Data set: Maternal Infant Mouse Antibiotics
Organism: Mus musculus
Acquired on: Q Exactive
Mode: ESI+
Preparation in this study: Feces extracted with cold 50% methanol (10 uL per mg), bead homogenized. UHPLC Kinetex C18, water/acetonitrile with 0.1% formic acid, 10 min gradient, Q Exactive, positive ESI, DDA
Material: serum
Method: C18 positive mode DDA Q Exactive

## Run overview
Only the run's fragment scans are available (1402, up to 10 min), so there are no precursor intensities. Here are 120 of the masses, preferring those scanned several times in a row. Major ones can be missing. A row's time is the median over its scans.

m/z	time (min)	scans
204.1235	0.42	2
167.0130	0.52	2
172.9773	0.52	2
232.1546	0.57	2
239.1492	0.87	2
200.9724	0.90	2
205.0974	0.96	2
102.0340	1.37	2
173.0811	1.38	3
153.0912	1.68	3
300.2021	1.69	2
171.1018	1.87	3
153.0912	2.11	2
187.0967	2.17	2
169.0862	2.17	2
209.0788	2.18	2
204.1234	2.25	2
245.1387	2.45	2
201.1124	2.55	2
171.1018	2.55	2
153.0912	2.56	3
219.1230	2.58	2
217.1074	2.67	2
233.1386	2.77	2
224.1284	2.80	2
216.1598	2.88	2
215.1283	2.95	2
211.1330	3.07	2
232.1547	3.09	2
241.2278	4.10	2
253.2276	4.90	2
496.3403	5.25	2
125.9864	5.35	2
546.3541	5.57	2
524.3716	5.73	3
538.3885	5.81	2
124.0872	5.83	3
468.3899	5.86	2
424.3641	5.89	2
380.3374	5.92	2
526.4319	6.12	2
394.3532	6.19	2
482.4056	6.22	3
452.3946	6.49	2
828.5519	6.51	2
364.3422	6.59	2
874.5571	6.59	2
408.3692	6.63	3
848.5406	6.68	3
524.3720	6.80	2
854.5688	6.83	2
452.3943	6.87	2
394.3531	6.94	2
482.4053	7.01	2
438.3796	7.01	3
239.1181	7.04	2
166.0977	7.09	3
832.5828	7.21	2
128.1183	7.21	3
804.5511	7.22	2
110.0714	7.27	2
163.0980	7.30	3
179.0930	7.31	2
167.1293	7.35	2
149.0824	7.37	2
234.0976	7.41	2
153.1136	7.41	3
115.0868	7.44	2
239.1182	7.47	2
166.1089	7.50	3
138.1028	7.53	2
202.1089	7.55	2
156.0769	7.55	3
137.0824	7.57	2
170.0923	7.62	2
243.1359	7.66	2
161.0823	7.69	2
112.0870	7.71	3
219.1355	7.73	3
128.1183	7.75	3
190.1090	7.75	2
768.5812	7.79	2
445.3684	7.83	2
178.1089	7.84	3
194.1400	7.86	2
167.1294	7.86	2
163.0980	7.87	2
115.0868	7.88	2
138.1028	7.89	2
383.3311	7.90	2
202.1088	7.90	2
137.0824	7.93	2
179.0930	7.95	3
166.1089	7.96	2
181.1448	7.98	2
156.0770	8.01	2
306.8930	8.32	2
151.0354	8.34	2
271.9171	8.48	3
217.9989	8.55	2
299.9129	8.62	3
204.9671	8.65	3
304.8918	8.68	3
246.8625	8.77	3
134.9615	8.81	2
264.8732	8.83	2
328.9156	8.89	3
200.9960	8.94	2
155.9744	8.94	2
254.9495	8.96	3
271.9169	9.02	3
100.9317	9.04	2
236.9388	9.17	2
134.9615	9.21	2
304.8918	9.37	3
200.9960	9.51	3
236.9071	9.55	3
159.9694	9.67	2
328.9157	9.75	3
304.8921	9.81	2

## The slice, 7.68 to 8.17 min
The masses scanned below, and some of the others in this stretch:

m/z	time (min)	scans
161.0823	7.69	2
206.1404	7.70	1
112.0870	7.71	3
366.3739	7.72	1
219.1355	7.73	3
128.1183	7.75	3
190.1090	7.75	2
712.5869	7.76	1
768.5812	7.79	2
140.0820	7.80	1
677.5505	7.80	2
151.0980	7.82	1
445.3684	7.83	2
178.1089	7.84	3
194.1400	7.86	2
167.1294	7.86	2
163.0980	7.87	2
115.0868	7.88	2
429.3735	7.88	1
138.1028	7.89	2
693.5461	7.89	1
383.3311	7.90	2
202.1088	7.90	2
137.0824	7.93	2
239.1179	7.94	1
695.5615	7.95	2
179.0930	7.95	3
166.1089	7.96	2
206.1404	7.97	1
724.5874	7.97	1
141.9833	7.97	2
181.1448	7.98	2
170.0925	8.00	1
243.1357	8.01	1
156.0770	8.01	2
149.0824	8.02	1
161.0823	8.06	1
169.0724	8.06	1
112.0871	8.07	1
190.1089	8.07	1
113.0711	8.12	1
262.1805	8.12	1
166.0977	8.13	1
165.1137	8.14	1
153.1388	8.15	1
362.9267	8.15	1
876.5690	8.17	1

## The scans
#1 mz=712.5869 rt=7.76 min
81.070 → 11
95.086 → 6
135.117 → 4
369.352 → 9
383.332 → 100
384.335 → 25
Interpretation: Fragments with one fitting formula: 95.086 C7H11+, 81.070 C6H9+. No confident formula. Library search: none.

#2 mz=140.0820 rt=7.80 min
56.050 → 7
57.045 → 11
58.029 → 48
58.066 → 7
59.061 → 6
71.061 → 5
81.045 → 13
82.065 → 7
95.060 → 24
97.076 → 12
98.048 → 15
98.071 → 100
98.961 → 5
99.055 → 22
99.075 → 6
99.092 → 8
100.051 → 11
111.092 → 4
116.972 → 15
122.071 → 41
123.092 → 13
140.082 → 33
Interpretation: Composition C6H10N3O+; not identified further.
Fragment ions: 56.050 C3H6N+ (C3H4N2O lost); 57.045 C2H5N2+ (C4H5NO lost); 58.029 C2H4NO+ (C4H6N2 lost); 58.066 C3H8N+ (C3H2N2O lost); 59.061 C2H7N2+ (C4H3NO lost); 71.061 C3H7N2+ (C3H3NO lost); 81.045 C4H5N2+ (C2H5NO lost); 82.065 C5H8N+ (CH2N2O lost); 95.060 C5H7N2+ (CH3NO lost); 97.076 C5H9N2+ (HNCO lost); 98.071 C4H8N3+ (C2H2O lost); 99.055 C4H7N2O+ (C2H3N lost); 100.051 C3H6N3O+ (C3H4 lost); 122.071 C6H8N3+ (H2O lost); 140.082 C6H10N3O+ (precursor)

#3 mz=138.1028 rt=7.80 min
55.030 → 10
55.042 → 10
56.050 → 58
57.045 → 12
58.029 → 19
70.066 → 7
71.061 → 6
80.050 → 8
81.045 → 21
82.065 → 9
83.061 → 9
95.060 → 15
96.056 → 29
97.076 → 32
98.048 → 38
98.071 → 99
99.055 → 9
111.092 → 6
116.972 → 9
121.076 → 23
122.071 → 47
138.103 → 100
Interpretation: Composition C7H12N3+; not identified further.
Fragment ions: 55.030 C2H3N2+ (C5H9N lost); 56.050 C3H6N+ (C4H6N2 lost); 57.045 C2H5N2+ (C5H7N lost); 70.066 C4H8N+ (C3H4N2 lost); 71.061 C3H7N2+ (C4H5N lost); 80.050 C5H6N+ (C2H6N2 lost); 81.045 C4H5N2+ (C3H7N lost); 82.065 C5H8N+ (C2H4N2 lost); 83.061 C4H7N2+ (C3H5N lost); 95.060 C5H7N2+ (C2H5N lost); 96.056 C4H6N3+ (C3H6 lost); 97.076 C5H9N2+ (C2H3N lost); 98.071 C4H8N3+ (C3H4 lost); 111.092 C6H11N2+ (HCN lost); 121.076 C7H9N2+ (NH3 lost); 122.071 C6H8N3+ (CH4 lost); 138.103 C7H12N3+ (precursor)

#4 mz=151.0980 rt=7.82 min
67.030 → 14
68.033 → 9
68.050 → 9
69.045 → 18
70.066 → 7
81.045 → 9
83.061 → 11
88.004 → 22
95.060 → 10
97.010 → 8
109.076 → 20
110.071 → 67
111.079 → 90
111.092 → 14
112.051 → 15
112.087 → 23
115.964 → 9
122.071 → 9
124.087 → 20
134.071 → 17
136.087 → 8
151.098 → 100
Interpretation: Composition C7H11N4+; not identified further.
Fragment ions: 67.030 C3H3N2+ (C4H8N2 lost); 68.050 C4H6N+ (C3H5N3 lost); 69.045 C3H5N2+ (C4H6N2 lost); 70.066 C4H8N+ (C3H3N3 lost); 81.045 C4H5N2+ (C3H6N2 lost); 83.061 C4H7N2+ (C3H4N2 lost); 95.060 C5H7N2+ (C2H4N2 lost); 109.076 C6H9N2+ (CH2N2 lost); 110.071 C5H8N3+ (C2H3N lost); 111.092 C6H11N2+ (CN2 lost); 112.087 C5H10N3+ (C2HN lost); 122.071 C6H8N3+ (CH3N lost); 124.087 C6H10N3+ (HCN lost); 134.071 C7H8N3+ (NH3 lost); 151.098 C7H11N4+ (precursor)

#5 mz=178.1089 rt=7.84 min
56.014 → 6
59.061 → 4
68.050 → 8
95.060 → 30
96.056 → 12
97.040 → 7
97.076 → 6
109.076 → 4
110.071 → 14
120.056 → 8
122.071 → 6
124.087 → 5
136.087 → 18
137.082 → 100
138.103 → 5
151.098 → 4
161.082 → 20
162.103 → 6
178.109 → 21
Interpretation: Composition C8H12N5+; not identified further.
Fragment ions: 59.061 C2H7N2+; 68.050 C4H6N+; 95.060 C5H7N2+ (C3H5N3 lost); 96.056 C4H6N3+ (C4H6N2 lost); 97.076 C5H9N2+ (C3H3N3 lost); 109.076 C6H9N2+ (C2H3N3 lost); 110.071 C5H8N3+ (C3H4N2 lost); 120.056 C6H6N3+ (C2H6N2 lost); 122.071 C6H8N3+ (C2H4N2 lost); 124.087 C6H10N3+ (C2H2N2 lost); 136.087 C7H10N3+ (CH2N2 lost); 137.082 C6H9N4+ (C2H3N lost); 138.103 C7H12N3+ (CN2 lost); 151.098 C7H11N4+ (HCN lost); 161.082 C8H9N4+ (NH3 lost); 178.109 C8H12N5+ (precursor)

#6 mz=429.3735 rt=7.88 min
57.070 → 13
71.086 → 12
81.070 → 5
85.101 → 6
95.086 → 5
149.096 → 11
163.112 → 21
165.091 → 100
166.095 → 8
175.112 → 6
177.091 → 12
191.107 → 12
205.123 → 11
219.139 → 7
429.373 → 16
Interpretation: Composition C29H49O2+; not identified further.
Fragment ions: 57.070 C4H9+; 71.086 C5H11+; 81.070 C6H9+; 85.101 C6H13+; 95.086 C7H11+; 149.096 C10H13O+; 163.112 C11H15O+; 165.091 C10H13O2+; 175.112 C12H15O+; 177.091 C11H13O2+; 191.107 C12H15O2+; 205.123 C13H17O2+; 219.139 C14H19O2+; 429.373 C29H49O2+ (precursor)

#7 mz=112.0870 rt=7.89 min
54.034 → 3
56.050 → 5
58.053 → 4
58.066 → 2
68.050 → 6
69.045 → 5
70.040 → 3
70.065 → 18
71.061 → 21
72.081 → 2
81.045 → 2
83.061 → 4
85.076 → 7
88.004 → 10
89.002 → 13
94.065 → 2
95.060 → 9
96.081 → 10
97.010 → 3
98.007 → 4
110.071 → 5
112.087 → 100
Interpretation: Composition C5H10N3+; not identified further.
Fragment ions: 54.034 C3H4N+ (C2H6N2 lost); 56.050 C3H6N+ (C2H4N2 lost); 58.066 C3H8N+ (C2H2N2 lost); 68.050 C4H6N+ (CH4N2 lost); 69.045 C3H5N2+ (C2H5N lost); 70.065 C4H8N+ (CH2N2 lost); 71.061 C3H7N2+ (C2H3N lost); 72.081 C4H10N+ (CN2 lost); 81.045 C4H5N2+ (CH5N lost); 83.061 C4H7N2+ (CH3N lost); 85.076 C4H9N2+ (HCN lost); 95.060 C5H7N2+ (NH3 lost); 112.087 C5H10N3+ (precursor)

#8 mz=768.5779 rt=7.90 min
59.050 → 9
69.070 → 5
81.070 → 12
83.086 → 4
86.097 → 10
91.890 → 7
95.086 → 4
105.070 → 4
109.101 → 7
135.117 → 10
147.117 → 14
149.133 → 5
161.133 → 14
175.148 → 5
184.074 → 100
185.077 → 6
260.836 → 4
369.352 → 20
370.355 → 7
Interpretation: Fragments with one fitting formula: 161.133 C12H17+, 149.133 C11H17+, 147.117 C11H15+, 135.117 C10H15+, 109.101 C8H13+, 86.097 C5H12N+, 81.070 C6H9+, 59.050 C3H7O+. No confident formula. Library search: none.

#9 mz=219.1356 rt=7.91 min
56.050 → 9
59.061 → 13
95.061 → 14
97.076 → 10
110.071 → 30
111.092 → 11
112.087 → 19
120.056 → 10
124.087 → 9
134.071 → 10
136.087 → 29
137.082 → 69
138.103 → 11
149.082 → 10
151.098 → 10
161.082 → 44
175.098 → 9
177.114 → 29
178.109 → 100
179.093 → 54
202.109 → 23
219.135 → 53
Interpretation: Composition C10H15N6+; not identified further.
Fragment ions: 56.050 C3H6N+; 59.061 C2H7N2+; 95.061 C5H7N2+; 97.076 C5H9N2+; 110.071 C5H8N3+; 111.092 C6H11N2+; 112.087 C5H10N3+; 120.056 C6H6N3+ (C4H9N3 lost); 124.087 C6H10N3+ (C4H5N3 lost); 134.071 C7H8N3+ (C3H7N3 lost); 136.087 C7H10N3+ (C3H5N3 lost); 137.082 C6H9N4+ (C4H6N2 lost); 138.103 C7H12N3+ (C3H3N3 lost); 149.082 C7H9N4+ (C3H6N2 lost); 151.098 C7H11N4+ (C3H4N2 lost); 161.082 C8H9N4+ (C2H6N2 lost); 175.098 C9H11N4+ (CH4N2 lost); 178.109 C8H12N5+ (C2H3N lost); 202.109 C10H12N5+ (NH3 lost); 219.135 C10H15N6+ (precursor)

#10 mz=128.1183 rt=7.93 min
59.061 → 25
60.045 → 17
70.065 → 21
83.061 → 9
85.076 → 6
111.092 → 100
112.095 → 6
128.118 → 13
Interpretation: Composition C6H14N3+; not identified further.
Ranked candidates for C6H13N3 [M+H]+: 2-(2-methyl-4,5-dihydroimidazol-1-yl)ethanamine, CC1=NCCN1CCN, p=10%; not listed, p=90%
Fragment ions: 59.061 C2H7N2+ (C4H7N lost); 70.065 C4H8N+ (C2H6N2 lost); 83.061 C4H7N2+ (C2H7N lost); 85.076 C4H9N2+ (C2H5N lost); 111.092 C6H11N2+ (NH3 lost); 128.118 C6H14N3+ (precursor)

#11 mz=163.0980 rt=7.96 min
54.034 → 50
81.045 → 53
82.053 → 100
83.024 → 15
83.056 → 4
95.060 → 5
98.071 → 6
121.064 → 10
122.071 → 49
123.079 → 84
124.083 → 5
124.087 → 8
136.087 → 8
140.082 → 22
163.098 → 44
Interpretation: Composition C8H11N4+; not identified further.
Fragment ions: 54.034 C3H4N+; 81.045 C4H5N2+ (C4H6N2 lost); 95.060 C5H7N2+ (C3H4N2 lost); 98.071 C4H8N3+ (C4H3N lost); 121.064 C6H7N3+•; 122.071 C6H8N3+ (C2H3N lost); 123.079 C6H9N3+•; 124.087 C6H10N3+ (C2HN lost); 136.087 C7H10N3+ (HCN lost); 163.098 C8H11N4+ (precursor)

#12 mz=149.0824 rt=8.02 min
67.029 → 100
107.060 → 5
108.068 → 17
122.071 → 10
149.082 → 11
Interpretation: Composition C7H9N4+; not identified further.
Fragment ions: 67.029 C3H3N2+ (C4H6N2 lost); 107.060 C6H7N2+ (CH2N2 lost); 108.068 C6H8N2+•; 122.071 C6H8N3+ (HCN lost); 149.082 C7H9N4+ (precursor)

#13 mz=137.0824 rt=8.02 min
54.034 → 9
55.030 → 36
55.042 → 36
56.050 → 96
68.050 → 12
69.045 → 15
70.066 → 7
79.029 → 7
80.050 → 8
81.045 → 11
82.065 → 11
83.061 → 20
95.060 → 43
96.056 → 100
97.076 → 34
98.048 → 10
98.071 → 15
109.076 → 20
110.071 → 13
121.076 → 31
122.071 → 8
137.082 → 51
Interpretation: Composition C6H9N4+; not identified further.
Fragment ions: 54.034 C3H4N+ (C3H5N3 lost); 55.030 C2H3N2+ (C4H6N2 lost); 56.050 C3H6N+ (C3H3N3 lost); 68.050 C4H6N+ (C2H3N3 lost); 69.045 C3H5N2+ (C3H4N2 lost); 70.066 C4H8N+ (C2HN3 lost); 79.029 C4H3N2+ (C2H6N2 lost); 80.050 C5H6N+ (CH3N3 lost); 81.045 C4H5N2+ (C2H4N2 lost); 82.065 C5H8N+ (CHN3 lost); 83.061 C4H7N2+ (C2H2N2 lost); 95.060 C5H7N2+ (CH2N2 lost); 96.056 C4H6N3+ (C2H3N lost); 97.076 C5H9N2+ (CN2 lost); 98.071 C4H8N3+ (C2HN lost); 110.071 C5H8N3+ (HCN lost); 137.082 C6H9N4+ (precursor)

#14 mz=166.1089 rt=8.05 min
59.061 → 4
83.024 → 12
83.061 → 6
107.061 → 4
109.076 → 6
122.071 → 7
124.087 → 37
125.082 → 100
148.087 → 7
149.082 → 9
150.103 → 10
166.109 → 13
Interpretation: Composition C7H12N5+; not identified further.
Fragment ions: 59.061 C2H7N2+; 83.061 C4H7N2+ (C3H5N3 lost); 107.061 C6H7N2+ (CH5N3 lost); 109.076 C6H9N2+ (CH3N3 lost); 122.071 C6H8N3+ (CH4N2 lost); 124.087 C6H10N3+ (CH2N2 lost); 125.082 C5H9N4+ (C2H3N lost); 149.082 C7H9N4+ (NH3 lost); 166.109 C7H12N5+ (precursor)

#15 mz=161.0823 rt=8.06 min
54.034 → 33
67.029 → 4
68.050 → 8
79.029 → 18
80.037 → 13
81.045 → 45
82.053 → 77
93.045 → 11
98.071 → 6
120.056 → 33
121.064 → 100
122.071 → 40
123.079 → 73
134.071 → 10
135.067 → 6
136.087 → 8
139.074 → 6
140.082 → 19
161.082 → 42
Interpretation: Composition C8H9N4+; not identified further.
Fragment ions: 54.034 C3H4N+; 67.029 C3H3N2+ (C5H6N2 lost); 68.050 C4H6N+ (C4H3N3 lost); 79.029 C4H3N2+ (C4H6N2 lost); 80.037 C4H4N2+•; 81.045 C4H5N2+ (C4H4N2 lost); 93.045 C5H5N2+ (C3H4N2 lost); 120.056 C6H6N3+ (C2H3N lost); 121.064 C6H7N3+•; 122.071 C6H8N3+ (C2HN lost); 134.071 C7H8N3+ (HCN lost); 135.067 C6H7N4+ (C2H2 lost); 161.082 C8H9N4+ (precursor)

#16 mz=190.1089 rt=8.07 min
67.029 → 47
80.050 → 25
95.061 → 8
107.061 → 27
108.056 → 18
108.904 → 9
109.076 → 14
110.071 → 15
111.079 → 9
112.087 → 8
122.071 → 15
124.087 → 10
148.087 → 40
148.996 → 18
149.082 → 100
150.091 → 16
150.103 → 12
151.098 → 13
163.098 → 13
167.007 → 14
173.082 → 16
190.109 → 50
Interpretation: Composition C9H12N5+; not identified further.
Fragment ions: 67.029 C3H3N2+; 80.050 C5H6N+; 95.061 C5H7N2+ (C4H5N3 lost); 107.061 C6H7N2+ (C3H5N3 lost); 108.056 C5H6N3+ (C4H6N2 lost); 109.076 C6H9N2+ (C3H3N3 lost); 110.071 C5H8N3+ (C4H4N2 lost); 112.087 C5H10N3+ (C4H2N2 lost); 122.071 C6H8N3+ (C3H4N2 lost); 124.087 C6H10N3+ (C3H2N2 lost); 148.087 C8H10N3+ (CH2N2 lost); 149.082 C7H9N4+ (C2H3N lost); 150.091 C7H10N4+•; 150.103 C8H12N3+ (CN2 lost); 151.098 C7H11N4+ (C2HN lost); 163.098 C8H11N4+ (HCN lost); 173.082 C9H9N4+ (NH3 lost); 190.109 C9H12N5+ (precursor)

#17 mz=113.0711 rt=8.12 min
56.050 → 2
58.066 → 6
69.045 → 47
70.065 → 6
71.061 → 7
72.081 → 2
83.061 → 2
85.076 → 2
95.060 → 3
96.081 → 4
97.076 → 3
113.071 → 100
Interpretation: Composition C5H9N2O+; not identified further.
Fragment ions: 56.050 C3H6N+ (C2H3NO lost); 58.066 C3H8N+ (C2HNO lost); 69.045 C3H5N2+ (C2H4O lost); 70.065 C4H8N+ (HNCO lost); 71.061 C3H7N2+ (C2H2O lost); 83.061 C4H7N2+ (CH2O lost); 85.076 C4H9N2+ (CO lost); 95.060 C5H7N2+ (H2O lost); 113.071 C5H9N2O+ (precursor)

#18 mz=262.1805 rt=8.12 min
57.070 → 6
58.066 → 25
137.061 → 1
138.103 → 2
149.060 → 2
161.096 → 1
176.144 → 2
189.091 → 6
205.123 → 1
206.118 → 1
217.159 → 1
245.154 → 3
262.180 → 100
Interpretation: Composition C16H24NO2+; not identified further.
Fragment ions: 57.070 C4H9+; 58.066 C3H8N+; 137.061 C8H9O2+; 149.060 C9H9O2+; 161.096 C11H13O+; 176.144 C12H18N+ (C4H6O2 lost); 189.091 C12H13O2+ (C4H11N lost); 205.123 C13H17O2+ (C3H7N lost); 206.118 C12H16NO2+ (C4H8 lost); 217.159 C15H21O+ (CH3NO lost); 245.154 C16H21O2+ (NH3 lost); 262.180 C16H24NO2+ (precursor)

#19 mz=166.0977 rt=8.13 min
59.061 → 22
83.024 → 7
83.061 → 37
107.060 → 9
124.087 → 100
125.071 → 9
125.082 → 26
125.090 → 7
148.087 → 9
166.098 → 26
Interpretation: Likely formula C8H11N3O ([M+H]+, ion C8H12N3O+).
Ranked candidates for C8H11N3O [M+H]+: N-(2,5-dimethylpyrimidin-4-yl)acetamide, CC(=O)Nc1nc(C)ncc1C (in silico), p=9%; CC(=O)Nc1cnc(C)nc1C (in silico), p=4%; CC(=O)Nc1nc(C)cnc1C (in silico), p=4%; not listed, p=83%
Fragment ions: 59.061 C2H7N2+; 83.024 C3H3N2O+ (C5H9N lost); 83.061 C4H7N2+ (C4H5NO lost); 107.060 C6H7N2+ (C2H5NO lost); 124.087 C6H10N3+ (C2H2O lost); 125.071 C6H9N2O+ (C2H3N lost); 148.087 C8H10N3+ (H2O lost); 166.098 C8H12N3O+ (precursor)

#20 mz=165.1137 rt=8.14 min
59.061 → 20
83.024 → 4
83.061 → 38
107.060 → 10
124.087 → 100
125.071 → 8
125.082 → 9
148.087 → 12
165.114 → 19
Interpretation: Composition C8H13N4+; not identified further.
Fragment ions: 59.061 C2H7N2+; 83.061 C4H7N2+ (C4H6N2 lost); 107.060 C6H7N2+ (C2H6N2 lost); 124.087 C6H10N3+ (C2H3N lost); 125.082 C5H9N4+ (C3H4 lost); 148.087 C8H10N3+ (NH3 lost); 165.114 C8H13N4+ (precursor)

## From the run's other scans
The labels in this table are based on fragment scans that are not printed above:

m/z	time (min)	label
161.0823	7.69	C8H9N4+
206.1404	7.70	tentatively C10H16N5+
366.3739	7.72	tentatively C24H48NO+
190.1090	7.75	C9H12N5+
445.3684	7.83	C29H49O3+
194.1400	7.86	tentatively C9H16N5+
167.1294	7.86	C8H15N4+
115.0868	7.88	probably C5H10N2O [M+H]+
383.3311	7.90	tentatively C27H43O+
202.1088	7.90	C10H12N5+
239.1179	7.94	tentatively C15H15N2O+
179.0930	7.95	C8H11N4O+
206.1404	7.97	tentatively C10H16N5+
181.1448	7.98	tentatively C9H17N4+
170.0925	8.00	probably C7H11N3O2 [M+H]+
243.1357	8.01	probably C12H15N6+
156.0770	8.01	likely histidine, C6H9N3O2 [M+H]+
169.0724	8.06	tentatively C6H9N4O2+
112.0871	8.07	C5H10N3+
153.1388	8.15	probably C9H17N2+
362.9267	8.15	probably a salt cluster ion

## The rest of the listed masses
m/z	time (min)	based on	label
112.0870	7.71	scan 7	C5H10N3+
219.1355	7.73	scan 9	C10H15N6+
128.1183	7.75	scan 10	C6H14N3+
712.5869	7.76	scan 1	not assigned
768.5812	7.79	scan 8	not assigned
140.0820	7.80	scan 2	C6H10N3O+
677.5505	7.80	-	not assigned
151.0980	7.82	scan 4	C7H11N4+
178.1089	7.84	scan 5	C8H12N5+
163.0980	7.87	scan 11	C8H11N4+
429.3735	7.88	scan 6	C29H49O2+
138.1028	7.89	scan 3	C7H12N3+
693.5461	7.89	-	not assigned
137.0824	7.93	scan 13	C6H9N4+
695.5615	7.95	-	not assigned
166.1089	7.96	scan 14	C7H12N5+
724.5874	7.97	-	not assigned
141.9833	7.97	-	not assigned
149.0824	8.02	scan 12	C7H9N4+
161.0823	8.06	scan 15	C8H9N4+
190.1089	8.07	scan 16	C9H12N5+
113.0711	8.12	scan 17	C5H9N2O+
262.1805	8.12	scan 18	C16H24NO2+
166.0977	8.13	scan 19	probably C8H11N3O [M+H]+
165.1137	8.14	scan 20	C8H13N4+
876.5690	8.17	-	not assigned